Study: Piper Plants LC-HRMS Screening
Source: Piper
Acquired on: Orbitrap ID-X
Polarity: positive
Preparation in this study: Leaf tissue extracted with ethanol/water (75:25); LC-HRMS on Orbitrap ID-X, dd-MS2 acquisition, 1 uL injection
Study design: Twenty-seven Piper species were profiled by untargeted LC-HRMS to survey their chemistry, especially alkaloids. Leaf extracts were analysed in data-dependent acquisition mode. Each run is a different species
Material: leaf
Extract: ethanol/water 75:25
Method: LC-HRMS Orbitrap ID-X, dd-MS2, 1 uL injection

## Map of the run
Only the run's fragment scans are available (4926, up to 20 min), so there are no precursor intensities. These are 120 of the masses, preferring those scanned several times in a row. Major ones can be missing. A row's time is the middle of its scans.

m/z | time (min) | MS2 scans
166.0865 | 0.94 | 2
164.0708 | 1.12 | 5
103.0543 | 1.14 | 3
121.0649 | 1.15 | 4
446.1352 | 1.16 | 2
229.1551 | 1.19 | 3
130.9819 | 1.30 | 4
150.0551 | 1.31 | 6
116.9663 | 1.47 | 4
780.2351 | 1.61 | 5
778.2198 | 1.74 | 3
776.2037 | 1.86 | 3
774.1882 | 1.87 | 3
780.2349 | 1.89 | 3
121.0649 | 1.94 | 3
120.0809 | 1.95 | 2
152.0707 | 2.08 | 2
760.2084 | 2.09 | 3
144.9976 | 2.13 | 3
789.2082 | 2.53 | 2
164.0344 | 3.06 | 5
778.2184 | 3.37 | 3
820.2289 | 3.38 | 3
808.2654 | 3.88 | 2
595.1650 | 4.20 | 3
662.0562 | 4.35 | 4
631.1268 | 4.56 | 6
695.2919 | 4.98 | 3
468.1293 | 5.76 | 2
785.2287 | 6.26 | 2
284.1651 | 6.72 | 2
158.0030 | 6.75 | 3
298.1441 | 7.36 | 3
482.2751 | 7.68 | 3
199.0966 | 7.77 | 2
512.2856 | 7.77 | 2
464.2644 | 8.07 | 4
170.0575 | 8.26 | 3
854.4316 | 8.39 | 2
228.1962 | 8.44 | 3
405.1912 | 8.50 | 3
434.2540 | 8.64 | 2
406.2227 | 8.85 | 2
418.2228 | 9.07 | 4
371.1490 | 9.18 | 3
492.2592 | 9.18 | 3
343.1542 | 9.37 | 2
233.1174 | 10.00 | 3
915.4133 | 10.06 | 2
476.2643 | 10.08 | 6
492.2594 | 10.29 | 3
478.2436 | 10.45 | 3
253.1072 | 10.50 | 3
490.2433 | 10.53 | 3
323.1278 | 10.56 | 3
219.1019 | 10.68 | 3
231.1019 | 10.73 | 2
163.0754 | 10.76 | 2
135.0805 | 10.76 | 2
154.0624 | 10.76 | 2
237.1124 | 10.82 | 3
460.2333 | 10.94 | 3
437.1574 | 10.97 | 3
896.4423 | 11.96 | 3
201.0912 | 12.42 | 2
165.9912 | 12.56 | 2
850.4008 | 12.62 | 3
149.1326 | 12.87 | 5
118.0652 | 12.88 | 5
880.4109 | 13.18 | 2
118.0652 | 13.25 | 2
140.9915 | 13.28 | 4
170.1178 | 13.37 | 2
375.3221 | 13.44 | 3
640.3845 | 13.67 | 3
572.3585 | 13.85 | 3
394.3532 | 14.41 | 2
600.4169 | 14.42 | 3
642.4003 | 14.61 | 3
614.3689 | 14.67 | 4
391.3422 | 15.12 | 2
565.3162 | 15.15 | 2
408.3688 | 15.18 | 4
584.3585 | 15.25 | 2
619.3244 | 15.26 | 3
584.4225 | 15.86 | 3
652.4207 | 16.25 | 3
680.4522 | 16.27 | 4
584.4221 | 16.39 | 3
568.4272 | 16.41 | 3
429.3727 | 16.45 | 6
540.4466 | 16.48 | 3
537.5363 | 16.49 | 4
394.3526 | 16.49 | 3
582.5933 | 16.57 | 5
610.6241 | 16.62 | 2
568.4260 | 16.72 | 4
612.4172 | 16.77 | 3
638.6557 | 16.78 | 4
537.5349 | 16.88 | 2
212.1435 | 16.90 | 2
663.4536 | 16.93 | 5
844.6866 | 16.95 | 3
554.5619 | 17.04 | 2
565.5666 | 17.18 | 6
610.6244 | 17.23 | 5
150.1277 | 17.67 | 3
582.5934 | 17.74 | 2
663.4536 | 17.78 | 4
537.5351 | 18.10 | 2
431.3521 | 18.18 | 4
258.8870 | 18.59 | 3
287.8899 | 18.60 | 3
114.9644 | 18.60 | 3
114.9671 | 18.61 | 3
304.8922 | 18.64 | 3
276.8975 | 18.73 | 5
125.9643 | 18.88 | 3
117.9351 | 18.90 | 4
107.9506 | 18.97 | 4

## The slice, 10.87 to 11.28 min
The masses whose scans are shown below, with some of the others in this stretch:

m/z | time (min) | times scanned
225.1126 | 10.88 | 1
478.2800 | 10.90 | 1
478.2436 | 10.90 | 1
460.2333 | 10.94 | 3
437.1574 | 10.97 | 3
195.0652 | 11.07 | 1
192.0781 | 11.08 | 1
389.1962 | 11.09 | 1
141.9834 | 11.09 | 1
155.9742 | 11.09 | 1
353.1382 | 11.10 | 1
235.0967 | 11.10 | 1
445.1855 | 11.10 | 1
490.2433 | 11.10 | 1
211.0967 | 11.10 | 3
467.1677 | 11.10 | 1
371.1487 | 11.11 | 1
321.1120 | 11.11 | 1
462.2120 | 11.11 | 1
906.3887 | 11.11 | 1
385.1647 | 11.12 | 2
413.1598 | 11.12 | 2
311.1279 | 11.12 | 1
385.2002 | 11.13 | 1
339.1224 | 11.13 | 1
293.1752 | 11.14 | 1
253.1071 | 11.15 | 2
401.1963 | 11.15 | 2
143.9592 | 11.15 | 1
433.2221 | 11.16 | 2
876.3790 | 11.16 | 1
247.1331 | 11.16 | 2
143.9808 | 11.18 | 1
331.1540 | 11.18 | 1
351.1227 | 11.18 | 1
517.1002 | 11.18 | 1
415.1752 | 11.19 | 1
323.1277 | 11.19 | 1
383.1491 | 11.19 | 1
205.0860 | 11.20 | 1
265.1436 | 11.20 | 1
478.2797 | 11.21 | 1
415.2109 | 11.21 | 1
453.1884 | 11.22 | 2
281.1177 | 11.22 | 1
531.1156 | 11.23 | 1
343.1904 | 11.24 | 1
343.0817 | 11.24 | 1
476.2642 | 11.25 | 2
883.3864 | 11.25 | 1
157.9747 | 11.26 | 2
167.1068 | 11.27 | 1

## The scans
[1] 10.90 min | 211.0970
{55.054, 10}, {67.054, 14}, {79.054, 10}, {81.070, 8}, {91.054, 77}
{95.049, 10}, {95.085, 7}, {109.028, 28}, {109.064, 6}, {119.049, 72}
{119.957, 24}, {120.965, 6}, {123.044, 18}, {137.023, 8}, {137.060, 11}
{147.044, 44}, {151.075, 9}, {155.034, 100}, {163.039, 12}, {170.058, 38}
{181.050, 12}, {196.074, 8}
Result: Likely formula C11H14O4 ([M+H]+, ion C11H15O4+). (p = 0.96).
Peak formulas, by exact mass:
- 55.054 C4H7+
- 67.054 C5H7+
- 79.054 C6H7+
- 81.070 C6H9+
- 91.054 C7H7+
- 95.049 C6H7O+
- 95.085 C7H11+
- 109.028 C6H5O2+
- 109.064 C7H9O+
- 119.049 C8H7O+
- 123.044 C7H7O2+
- 137.023 C7H5O3+
- 137.060 C8H9O2+
- 147.044 C9H7O2+
- 151.075 C9H11O2+
- 155.034 C7H7O4+
- 163.039 C9H7O3+
- 170.058 C8H10O4+•
- 181.050 C9H9O4+

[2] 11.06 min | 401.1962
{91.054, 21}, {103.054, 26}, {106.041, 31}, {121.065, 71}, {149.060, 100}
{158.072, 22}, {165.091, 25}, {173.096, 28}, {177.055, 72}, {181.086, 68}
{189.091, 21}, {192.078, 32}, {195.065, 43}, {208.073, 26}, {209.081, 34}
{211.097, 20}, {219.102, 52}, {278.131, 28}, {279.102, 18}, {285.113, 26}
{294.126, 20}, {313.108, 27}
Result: Tentative composition C23H29O6+. (p = 0.88).
Peak formulas, by exact mass:
- 91.054 C7H7+
- 103.054 C8H7+
- 106.041 C7H6O+•
- 121.065 C8H9O+
- 149.060 C9H9O2+
- 158.072 C11H10O+•
- 165.091 C10H13O2+
- 173.096 C12H13O+
- 177.055 C10H9O3+
- 181.086 C10H13O3+
- 189.091 C12H13O2+
- 192.078 C11H12O3+•
- 195.065 C10H11O4+
- 208.073 C11H12O4+•
- 209.081 C11H13O4+
- 211.097 C11H15O4+
- 219.102 C13H15O3+
- 278.131 C19H18O2+•

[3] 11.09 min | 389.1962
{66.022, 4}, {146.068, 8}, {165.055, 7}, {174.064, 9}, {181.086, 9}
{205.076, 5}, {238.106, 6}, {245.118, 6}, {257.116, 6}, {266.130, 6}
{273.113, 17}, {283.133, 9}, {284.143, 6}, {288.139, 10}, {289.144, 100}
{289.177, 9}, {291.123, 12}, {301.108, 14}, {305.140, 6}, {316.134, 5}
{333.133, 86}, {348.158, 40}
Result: Tentative composition C22H29O6+.

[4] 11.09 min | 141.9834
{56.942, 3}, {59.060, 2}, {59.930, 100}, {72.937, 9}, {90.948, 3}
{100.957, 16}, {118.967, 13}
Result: Reads as inorganic or metal-containing ion. (p = 0.80)

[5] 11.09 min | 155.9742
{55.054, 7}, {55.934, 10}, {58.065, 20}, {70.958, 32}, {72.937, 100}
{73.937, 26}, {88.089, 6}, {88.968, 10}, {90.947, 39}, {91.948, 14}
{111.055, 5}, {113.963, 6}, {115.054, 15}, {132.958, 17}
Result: Reads as inorganic or metal-containing ion. (p = 0.80)

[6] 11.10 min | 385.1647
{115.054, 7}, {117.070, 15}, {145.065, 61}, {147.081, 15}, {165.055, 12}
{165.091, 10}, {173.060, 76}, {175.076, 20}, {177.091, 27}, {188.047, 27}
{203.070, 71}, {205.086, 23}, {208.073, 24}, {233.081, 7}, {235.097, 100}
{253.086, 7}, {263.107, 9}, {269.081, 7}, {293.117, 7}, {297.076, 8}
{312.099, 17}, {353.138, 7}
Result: The ion is C22H25O6+. (p = 0.99).
Peak formulas, by exact mass:
- 115.054 C9H7+
- 117.070 C9H9+
- 145.065 C10H9O+
- 147.081 C10H11O+
- 165.055 C9H9O3+
- 165.091 C10H13O2+
- 173.060 C11H9O2+
- 175.076 C11H11O2+
- 177.091 C11H13O2+
- 188.047 C11H8O3+•
- 203.070 C12H11O3+
- 205.086 C12H13O3+
- 208.073 C11H12O4+•
- 233.081 C13H13O4+
- 235.097 C13H15O4+
- 253.086 C16H13O3+
- 263.107 C18H15O2+
- 269.081 C16H13O4+
- 293.117 C19H17O3+
- 297.076 C17H13O5+
- 312.099 C18H16O5+•
- 353.138 C21H21O5+

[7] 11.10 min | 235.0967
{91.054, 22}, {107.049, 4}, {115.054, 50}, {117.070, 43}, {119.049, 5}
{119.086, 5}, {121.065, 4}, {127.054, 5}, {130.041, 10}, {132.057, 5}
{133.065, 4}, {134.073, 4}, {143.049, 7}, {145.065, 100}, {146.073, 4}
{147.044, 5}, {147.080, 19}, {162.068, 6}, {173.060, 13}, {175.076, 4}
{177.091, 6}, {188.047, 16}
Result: The ion is C13H15O4+. (p = 0.99).
Peak formulas, by exact mass:
- 91.054 C7H7+
- 107.049 C7H7O+
- 115.054 C9H7+
- 117.070 C9H9+
- 119.049 C8H7O+
- 119.086 C9H11+
- 127.054 C10H7+
- 143.049 C10H7O+
- 145.065 C10H9O+
- 147.044 C9H7O2+
- 147.080 C10H11O+
- 173.060 C11H9O2+
- 175.076 C11H11O2+
- 177.091 C11H13O2+
- 188.047 C11H8O3+•

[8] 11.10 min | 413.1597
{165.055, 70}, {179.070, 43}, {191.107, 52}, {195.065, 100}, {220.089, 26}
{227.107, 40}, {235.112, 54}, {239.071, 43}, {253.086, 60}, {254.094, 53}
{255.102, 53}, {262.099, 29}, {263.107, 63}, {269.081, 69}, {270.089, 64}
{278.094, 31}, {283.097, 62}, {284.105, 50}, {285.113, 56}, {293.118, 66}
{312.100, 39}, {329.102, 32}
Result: Tentative composition C23H25O7+. (p = 0.86).
Peak formulas, by exact mass:
- 165.055 C9H9O3+
- 179.070 C10H11O3+
- 191.107 C12H15O2+
- 195.065 C10H11O4+
- 220.089 C16H12O+•
- 227.107 C15H15O2+
- 235.112 C17H15O+
- 239.071 C15H11O3+
- 253.086 C16H13O3+
- 254.094 C16H14O3+•
- 255.102 C16H15O3+
- 262.099 C18H14O2+•
- 263.107 C18H15O2+
- 269.081 C16H13O4+
- 270.089 C16H14O4+•
- 278.094 C18H14O3+•
- 283.097 C17H15O4+
- 284.105 C17H16O4+•
- 285.113 C17H17O4+
- 293.118 C19H17O3+
- 312.100 C18H16O5+•
- 329.102 C18H17O6+
Structure candidates for C23H24O7 [M+H]+, most likely first:
- Purpactin C, COc1c(C(CC(C)C)OC(C)=O)ccc2c1C(=O)C1(O2)C(=O)C=C(C)C=C1C=O: 0.10
- not listed: 0.90

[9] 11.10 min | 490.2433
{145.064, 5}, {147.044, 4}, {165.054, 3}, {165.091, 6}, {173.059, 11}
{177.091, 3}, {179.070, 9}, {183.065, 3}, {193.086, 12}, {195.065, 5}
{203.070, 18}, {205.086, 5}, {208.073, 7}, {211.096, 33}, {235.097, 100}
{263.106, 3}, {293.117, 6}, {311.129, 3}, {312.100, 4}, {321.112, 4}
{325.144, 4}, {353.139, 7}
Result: Tentative composition C26H36NO8+. (p = 0.83).
Peak formulas, by exact mass:
- 145.064 C10H9O+
- 165.091 C10H13O2+
- 173.059 C11H9O2+
- 179.070 C10H11O3+
- 193.086 C11H13O3+
- 195.065 C10H11O4+
- 203.070 C12H11O3+
- 205.086 C12H13O3+
- 211.096 C11H15O4+
- 235.097 C13H15O4+

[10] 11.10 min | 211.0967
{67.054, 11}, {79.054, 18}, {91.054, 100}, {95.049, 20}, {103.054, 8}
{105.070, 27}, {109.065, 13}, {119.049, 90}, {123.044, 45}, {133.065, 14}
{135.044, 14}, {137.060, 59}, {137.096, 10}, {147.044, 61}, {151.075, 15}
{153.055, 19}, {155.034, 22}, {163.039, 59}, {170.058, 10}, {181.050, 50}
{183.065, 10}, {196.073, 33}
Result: The ion is C11H15O4+. (p = 1.00).
Peak formulas, by exact mass:
- 67.054 C5H7+
- 79.054 C6H7+
- 91.054 C7H7+
- 95.049 C6H7O+
- 103.054 C8H7+
- 105.070 C8H9+
- 109.065 C7H9O+
- 119.049 C8H7O+
- 123.044 C7H7O2+
- 133.065 C9H9O+
- 135.044 C8H7O2+
- 137.060 C8H9O2+
- 137.096 C9H13O+
- 147.044 C9H7O2+
- 151.075 C9H11O2+
- 153.055 C8H9O3+
- 155.034 C7H7O4+
- 163.039 C9H7O3+
- 170.058 C8H10O4+•
- 181.050 C9H9O4+
- 183.065 C9H11O4+
- 196.073 C10H12O4+•

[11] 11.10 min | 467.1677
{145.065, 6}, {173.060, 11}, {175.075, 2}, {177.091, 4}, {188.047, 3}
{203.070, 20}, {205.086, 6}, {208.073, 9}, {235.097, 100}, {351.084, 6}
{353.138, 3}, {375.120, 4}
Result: Tentative composition C24H28NaO8+. This ion alone may not settle the call. (p = 0.88).
Peak formulas, by exact mass:
- 145.065 C10H9O+
- 173.060 C11H9O2+
- 203.070 C12H11O3+
- 205.086 C12H13O3+
- 235.097 C13H15O4+
- 351.084 C18H16NaO6+
- 375.120 C21H20NaO5+

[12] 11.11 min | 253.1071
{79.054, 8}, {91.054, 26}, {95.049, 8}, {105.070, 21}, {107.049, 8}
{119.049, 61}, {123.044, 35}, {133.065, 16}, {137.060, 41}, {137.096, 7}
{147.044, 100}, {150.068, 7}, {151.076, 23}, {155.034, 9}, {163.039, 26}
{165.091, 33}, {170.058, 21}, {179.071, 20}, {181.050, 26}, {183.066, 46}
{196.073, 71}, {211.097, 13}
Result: Likely formula C13H16O5 ([M+H]+, ion C13H17O5+). (p = 0.98).
Peak formulas, by exact mass:
- 79.054 C6H7+
- 91.054 C7H7+
- 95.049 C6H7O+
- 105.070 C8H9+
- 107.049 C7H7O+
- 119.049 C8H7O+
- 123.044 C7H7O2+
- 133.065 C9H9O+
- 137.060 C8H9O2+
- 137.096 C9H13O+
- 147.044 C9H7O2+
- 151.076 C9H11O2+
- 155.034 C7H7O4+
- 163.039 C9H7O3+
- 165.091 C10H13O2+
- 170.058 C8H10O4+•
- 179.071 C10H11O3+
- 181.050 C9H9O4+
- 183.066 C9H11O4+
- 196.073 C10H12O4+•
- 211.097 C11H15O4+

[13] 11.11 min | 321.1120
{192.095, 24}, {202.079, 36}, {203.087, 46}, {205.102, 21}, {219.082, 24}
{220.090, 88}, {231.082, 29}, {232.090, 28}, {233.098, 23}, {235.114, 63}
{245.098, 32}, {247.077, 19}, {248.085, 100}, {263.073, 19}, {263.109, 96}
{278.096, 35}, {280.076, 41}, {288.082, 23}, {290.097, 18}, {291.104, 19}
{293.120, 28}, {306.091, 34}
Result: Tentative composition C20H17O4+.

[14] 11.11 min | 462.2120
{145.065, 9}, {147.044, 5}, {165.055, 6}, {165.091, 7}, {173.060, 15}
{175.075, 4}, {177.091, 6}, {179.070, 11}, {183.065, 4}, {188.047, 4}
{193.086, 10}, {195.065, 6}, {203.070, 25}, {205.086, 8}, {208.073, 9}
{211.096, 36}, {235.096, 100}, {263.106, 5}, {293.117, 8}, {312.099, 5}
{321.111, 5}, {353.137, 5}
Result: Tentative composition C24H32NO8+. (p = 0.89).
Peak formulas, by exact mass:
- 145.065 C10H9O+
- 147.044 C9H7O2+
- 165.055 C9H9O3+
- 165.091 C10H13O2+
- 173.060 C11H9O2+
- 175.075 C11H11O2+
- 177.091 C11H13O2+
- 179.070 C10H11O3+
- 183.065 C9H11O4+
- 193.086 C11H13O3+
- 195.065 C10H11O4+
- 203.070 C12H11O3+
- 205.086 C12H13O3+
- 211.096 C11H15O4+
- 235.096 C13H15O4+
- 353.137 C21H21O5+

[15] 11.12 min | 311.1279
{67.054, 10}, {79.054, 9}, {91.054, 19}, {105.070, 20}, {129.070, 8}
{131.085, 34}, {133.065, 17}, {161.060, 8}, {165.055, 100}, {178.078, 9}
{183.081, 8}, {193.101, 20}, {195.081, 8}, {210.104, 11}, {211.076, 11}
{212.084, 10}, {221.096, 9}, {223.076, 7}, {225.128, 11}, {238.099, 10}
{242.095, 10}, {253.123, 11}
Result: Tentative composition C19H19O4+. (p = 0.89).
Peak formulas, by exact mass:
- 67.054 C5H7+
- 79.054 C6H7+
- 91.054 C7H7+
- 105.070 C8H9+
- 129.070 C10H9+
- 131.085 C10H11+
- 133.065 C9H9O+
- 161.060 C10H9O2+
- 165.055 C9H9O3+
- 183.081 C13H11O+
- 193.101 C15H13+
- 195.081 C14H11O+
- 210.104 C15H14O+•
- 211.076 C14H11O2+
- 212.084 C14H12O2+•
- 221.096 C16H13O+
- 223.076 C15H11O2+
- 225.128 C16H17O+
- 238.099 C16H14O2+•
- 253.123 C17H17O2+

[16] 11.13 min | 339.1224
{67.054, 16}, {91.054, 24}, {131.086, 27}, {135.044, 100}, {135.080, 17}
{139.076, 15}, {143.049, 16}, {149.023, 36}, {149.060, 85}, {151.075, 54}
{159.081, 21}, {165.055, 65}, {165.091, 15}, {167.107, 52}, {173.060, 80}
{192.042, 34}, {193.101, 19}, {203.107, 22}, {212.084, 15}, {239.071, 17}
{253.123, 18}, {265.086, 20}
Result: Tentative composition C20H19O5+. (p = 0.86).
Peak formulas, by exact mass:
- 67.054 C5H7+
- 91.054 C7H7+
- 131.086 C10H11+
- 135.044 C8H7O2+
- 135.080 C9H11O+
- 139.076 C8H11O2+
- 143.049 C10H7O+
- 149.023 C8H5O3+
- 149.060 C9H9O2+
- 151.075 C9H11O2+
- 159.081 C11H11O+
- 165.055 C9H9O3+
- 165.091 C10H13O2+
- 173.060 C11H9O2+
- 192.042 C10H8O4+•
- 193.101 C15H13+
- 203.107 C13H15O2+
- 239.071 C15H11O3+
- 253.123 C17H17O2+
- 265.086 C17H13O3+

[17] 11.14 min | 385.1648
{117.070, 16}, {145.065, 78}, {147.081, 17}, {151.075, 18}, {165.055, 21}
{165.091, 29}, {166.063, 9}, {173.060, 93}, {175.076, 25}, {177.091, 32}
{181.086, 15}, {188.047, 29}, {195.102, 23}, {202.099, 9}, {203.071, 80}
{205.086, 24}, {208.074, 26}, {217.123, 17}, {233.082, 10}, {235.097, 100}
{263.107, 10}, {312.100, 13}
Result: The ion is C22H25O6+. (p = 0.99).
Peak formulas, by exact mass:
- 117.070 C9H9+
- 145.065 C10H9O+
- 147.081 C10H11O+
- 151.075 C9H11O2+
- 165.055 C9H9O3+
- 165.091 C10H13O2+
- 173.060 C11H9O2+
- 175.076 C11H11O2+
- 177.091 C11H13O2+
- 181.086 C10H13O3+
- 188.047 C11H8O3+•
- 195.102 C11H15O3+
- 203.071 C12H11O3+
- 205.086 C12H13O3+
- 208.074 C11H12O4+•
- 217.123 C14H17O2+
- 233.082 C13H13O4+
- 235.097 C13H15O4+
- 263.107 C18H15O2+

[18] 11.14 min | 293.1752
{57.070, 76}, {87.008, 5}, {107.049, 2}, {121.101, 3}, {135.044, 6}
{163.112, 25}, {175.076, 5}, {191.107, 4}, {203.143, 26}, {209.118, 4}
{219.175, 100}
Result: Likely formula C17H24O4 ([M+H]+, ion C17H25O4+). (p = 0.99).
Peak formulas, by exact mass:
- 57.070 C4H9+
- 87.008 C3H3O3+
- 135.044 C8H7O2+
- 163.112 C11H15O+
- 175.076 C11H11O2+
- 191.107 C12H15O2+
- 203.143 C14H19O+
- 219.175 C15H23O+
Structure candidates for C17H24O4 [M+H]+, most likely first:
- 3-(3,5-ditert-butyl-4-hydroxyphenyl)-2-oxopropanoic acid, CC(C)(C)c1cc(CC(=O)C(=O)O)cc(C(C)(C)C)c1O: 0.48
- not listed: 0.52

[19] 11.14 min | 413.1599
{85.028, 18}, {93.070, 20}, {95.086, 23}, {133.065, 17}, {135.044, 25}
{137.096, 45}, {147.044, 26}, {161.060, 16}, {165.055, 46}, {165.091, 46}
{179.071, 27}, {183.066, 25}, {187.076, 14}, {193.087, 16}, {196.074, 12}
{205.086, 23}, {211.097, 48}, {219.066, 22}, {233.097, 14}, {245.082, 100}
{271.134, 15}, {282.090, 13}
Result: Likely formula C23H24O7 ([M+H]+, ion C23H25O7+). (p = 0.71).
Peak formulas, by exact mass:
- 85.028 C4H5O2+
- 93.070 C7H9+
- 95.086 C7H11+
- 133.065 C9H9O+
- 135.044 C8H7O2+
- 137.096 C9H13O+
- 147.044 C9H7O2+
- 161.060 C10H9O2+
- 165.055 C9H9O3+
- 165.091 C10H13O2+
- 179.071 C10H11O3+
- 183.066 C9H11O4+
- 187.076 C12H11O2+
- 193.087 C11H13O3+
- 196.074 C10H12O4+•
- 205.086 C12H13O3+
- 211.097 C11H15O4+
Structure candidates, most likely first:
- peperomin B, COc1cc(C(c2cc(OC)c3c(c2)OCO3)C2COC(=O)C2C)cc(OC)c1OC as [M+H-H2O]+: 0.08
- Sikkimotoxin, COc1cc2c(cc1OC)C(c1cc(OC)c(OC)c(OC)c1)C1C(=O)OCC1C2O as [M+H-H2O]+: 0.04
- dalcochinin, C=C(CO)C1Cc2c(ccc3c2OC2COc4cc(OC)c(OC)cc4C2C3O)O1 as [M+H]+: 0.03
- not listed: 0.85

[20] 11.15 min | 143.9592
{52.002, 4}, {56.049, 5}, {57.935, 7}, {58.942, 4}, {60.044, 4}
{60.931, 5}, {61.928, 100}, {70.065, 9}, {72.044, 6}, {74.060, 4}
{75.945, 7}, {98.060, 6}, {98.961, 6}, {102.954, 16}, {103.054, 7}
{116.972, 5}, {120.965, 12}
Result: Reads as inorganic or metal-containing ion. (p = 0.80)

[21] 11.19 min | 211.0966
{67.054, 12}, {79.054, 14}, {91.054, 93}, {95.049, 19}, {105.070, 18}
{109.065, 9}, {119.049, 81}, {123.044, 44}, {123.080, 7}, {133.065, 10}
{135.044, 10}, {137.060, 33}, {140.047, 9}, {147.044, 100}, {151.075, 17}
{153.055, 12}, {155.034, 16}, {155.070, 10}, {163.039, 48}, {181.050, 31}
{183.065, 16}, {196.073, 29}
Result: The ion is C11H15O4+. (p = 1.00).
Peak formulas, by exact mass:
- 67.054 C5H7+
- 79.054 C6H7+
- 91.054 C7H7+
- 95.049 C6H7O+
- 105.070 C8H9+
- 109.065 C7H9O+
- 119.049 C8H7O+
- 123.044 C7H7O2+
- 123.080 C8H11O+
- 133.065 C9H9O+
- 135.044 C8H7O2+
- 137.060 C8H9O2+
- 147.044 C9H7O2+
- 151.075 C9H11O2+
- 153.055 C8H9O3+
- 155.034 C7H7O4+
- 155.070 C8H11O3+
- 163.039 C9H7O3+
- 181.050 C9H9O4+
- 183.065 C9H11O4+
- 196.073 C10H12O4+•

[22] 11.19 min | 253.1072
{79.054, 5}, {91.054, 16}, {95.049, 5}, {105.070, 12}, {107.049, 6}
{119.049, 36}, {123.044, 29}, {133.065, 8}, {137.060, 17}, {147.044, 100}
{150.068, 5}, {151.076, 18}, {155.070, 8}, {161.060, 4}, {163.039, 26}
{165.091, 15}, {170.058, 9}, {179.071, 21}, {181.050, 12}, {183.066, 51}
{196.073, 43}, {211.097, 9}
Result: Likely formula C13H16O5 ([M+H]+, ion C13H17O5+). (p = 0.98). Class: Phenol esters.
Peak formulas, by exact mass:
- 79.054 C6H7+
- 91.054 C7H7+
- 95.049 C6H7O+
- 105.070 C8H9+
- 107.049 C7H7O+
- 119.049 C8H7O+
- 123.044 C7H7O2+
- 133.065 C9H9O+
- 137.060 C8H9O2+
- 147.044 C9H7O2+
- 151.076 C9H11O2+
- 155.070 C8H11O3+
- 161.060 C10H9O2+
- 163.039 C9H7O3+
- 165.091 C10H13O2+
- 179.071 C10H11O3+
- 181.050 C9H9O4+
- 183.066 C9H11O4+
- 196.073 C10H12O4+•
- 211.097 C11H15O4+

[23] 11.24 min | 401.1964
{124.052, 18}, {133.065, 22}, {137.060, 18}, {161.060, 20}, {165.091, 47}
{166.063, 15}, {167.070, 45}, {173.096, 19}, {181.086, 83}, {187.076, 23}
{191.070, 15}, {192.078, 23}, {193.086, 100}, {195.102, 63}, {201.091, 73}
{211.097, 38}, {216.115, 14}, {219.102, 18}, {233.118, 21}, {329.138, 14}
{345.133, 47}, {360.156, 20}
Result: The ion is C23H29O6+. (p = 1.00).
Peak formulas, by exact mass:
- 124.052 C7H8O2+•
- 133.065 C9H9O+
- 137.060 C8H9O2+
- 161.060 C10H9O2+
- 165.091 C10H13O2+
- 166.063 C9H10O3+•
- 167.070 C9H11O3+
- 173.096 C12H13O+
- 181.086 C10H13O3+
- 187.076 C12H11O2+
- 191.070 C11H11O3+
- 192.078 C11H12O3+•
- 193.086 C11H13O3+
- 195.102 C11H15O3+
- 201.091 C13H13O2+
- 211.097 C11H15O4+
- 216.115 C14H16O2+•
- 219.102 C13H15O3+
- 233.118 C14H17O3+
- 329.138 C19H21O5+
- 345.133 C19H21O6+
- 360.156 C20H24O6+•

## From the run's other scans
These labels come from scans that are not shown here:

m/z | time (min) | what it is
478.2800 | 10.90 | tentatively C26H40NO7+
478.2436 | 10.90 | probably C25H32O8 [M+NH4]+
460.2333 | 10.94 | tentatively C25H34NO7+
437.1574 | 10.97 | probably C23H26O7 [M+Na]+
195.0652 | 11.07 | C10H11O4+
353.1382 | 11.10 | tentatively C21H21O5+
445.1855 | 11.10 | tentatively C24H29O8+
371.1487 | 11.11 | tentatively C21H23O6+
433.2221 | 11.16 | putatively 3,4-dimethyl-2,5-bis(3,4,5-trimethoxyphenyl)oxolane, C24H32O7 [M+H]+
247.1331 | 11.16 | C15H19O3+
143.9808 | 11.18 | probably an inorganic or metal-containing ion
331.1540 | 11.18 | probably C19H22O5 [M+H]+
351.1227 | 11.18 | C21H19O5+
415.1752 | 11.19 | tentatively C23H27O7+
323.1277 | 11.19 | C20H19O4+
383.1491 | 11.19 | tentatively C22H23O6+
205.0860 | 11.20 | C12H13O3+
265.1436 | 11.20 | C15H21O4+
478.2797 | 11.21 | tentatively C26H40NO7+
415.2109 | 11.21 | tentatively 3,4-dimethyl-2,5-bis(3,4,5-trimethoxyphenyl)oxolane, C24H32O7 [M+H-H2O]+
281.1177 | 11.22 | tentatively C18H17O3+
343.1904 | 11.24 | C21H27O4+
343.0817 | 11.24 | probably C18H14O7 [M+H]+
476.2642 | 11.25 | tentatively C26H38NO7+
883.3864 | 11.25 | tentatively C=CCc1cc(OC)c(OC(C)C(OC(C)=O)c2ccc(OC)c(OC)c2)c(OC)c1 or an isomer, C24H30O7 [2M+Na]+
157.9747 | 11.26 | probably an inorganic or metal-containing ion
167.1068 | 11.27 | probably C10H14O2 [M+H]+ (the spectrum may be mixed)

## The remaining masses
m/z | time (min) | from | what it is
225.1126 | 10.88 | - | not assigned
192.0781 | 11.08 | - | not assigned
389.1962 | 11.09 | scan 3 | tentatively C22H29O6+
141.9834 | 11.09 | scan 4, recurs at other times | probably an inorganic or metal-containing ion (perhaps background, or a peak's tail)
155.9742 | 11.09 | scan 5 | probably an inorganic or metal-containing ion
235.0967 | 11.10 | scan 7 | C13H15O4+
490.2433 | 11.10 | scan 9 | tentatively C26H36NO8+
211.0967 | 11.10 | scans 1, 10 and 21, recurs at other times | probably C11H14O4 [M+H]+ (perhaps background, or a peak's tail)
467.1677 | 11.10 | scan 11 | tentatively C24H28NaO8+
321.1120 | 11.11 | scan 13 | tentatively C20H17O4+
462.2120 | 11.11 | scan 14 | tentatively C24H32NO8+
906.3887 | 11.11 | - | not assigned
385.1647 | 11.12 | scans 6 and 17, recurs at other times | C22H25O6+ (perhaps background, or a peak's tail)
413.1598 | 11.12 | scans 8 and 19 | probably C23H24O7 [M+H]+
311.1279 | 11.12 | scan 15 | tentatively C19H19O4+
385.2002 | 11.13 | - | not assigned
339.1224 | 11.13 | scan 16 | tentatively C20H19O5+
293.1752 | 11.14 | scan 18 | probably C17H24O4 [M+H]+
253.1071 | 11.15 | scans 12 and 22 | probably C13H16O5 [M+H]+
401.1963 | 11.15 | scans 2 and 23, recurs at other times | tentatively C23H29O6+ (perhaps background, or a peak's tail)
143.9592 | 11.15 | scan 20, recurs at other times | probably an inorganic or metal-containing ion (perhaps background, or a peak's tail)
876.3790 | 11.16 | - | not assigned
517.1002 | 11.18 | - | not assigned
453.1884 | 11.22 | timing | probably [M+Na]+ of the molecule that gives 883.3864 (C24H30O7)
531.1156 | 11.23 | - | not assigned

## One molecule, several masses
- At 11.25 min, 2 masses probably come from one molecule, tentatively C=CCc1cc(OC)c(OC(C)C(OC(C)=O)c2ccc(OC)c(OC)c2)c(OC)c1 or an isomer (C24H30O7): 883.3864 [2M+Na]+ and 453.1884 [M+Na]+.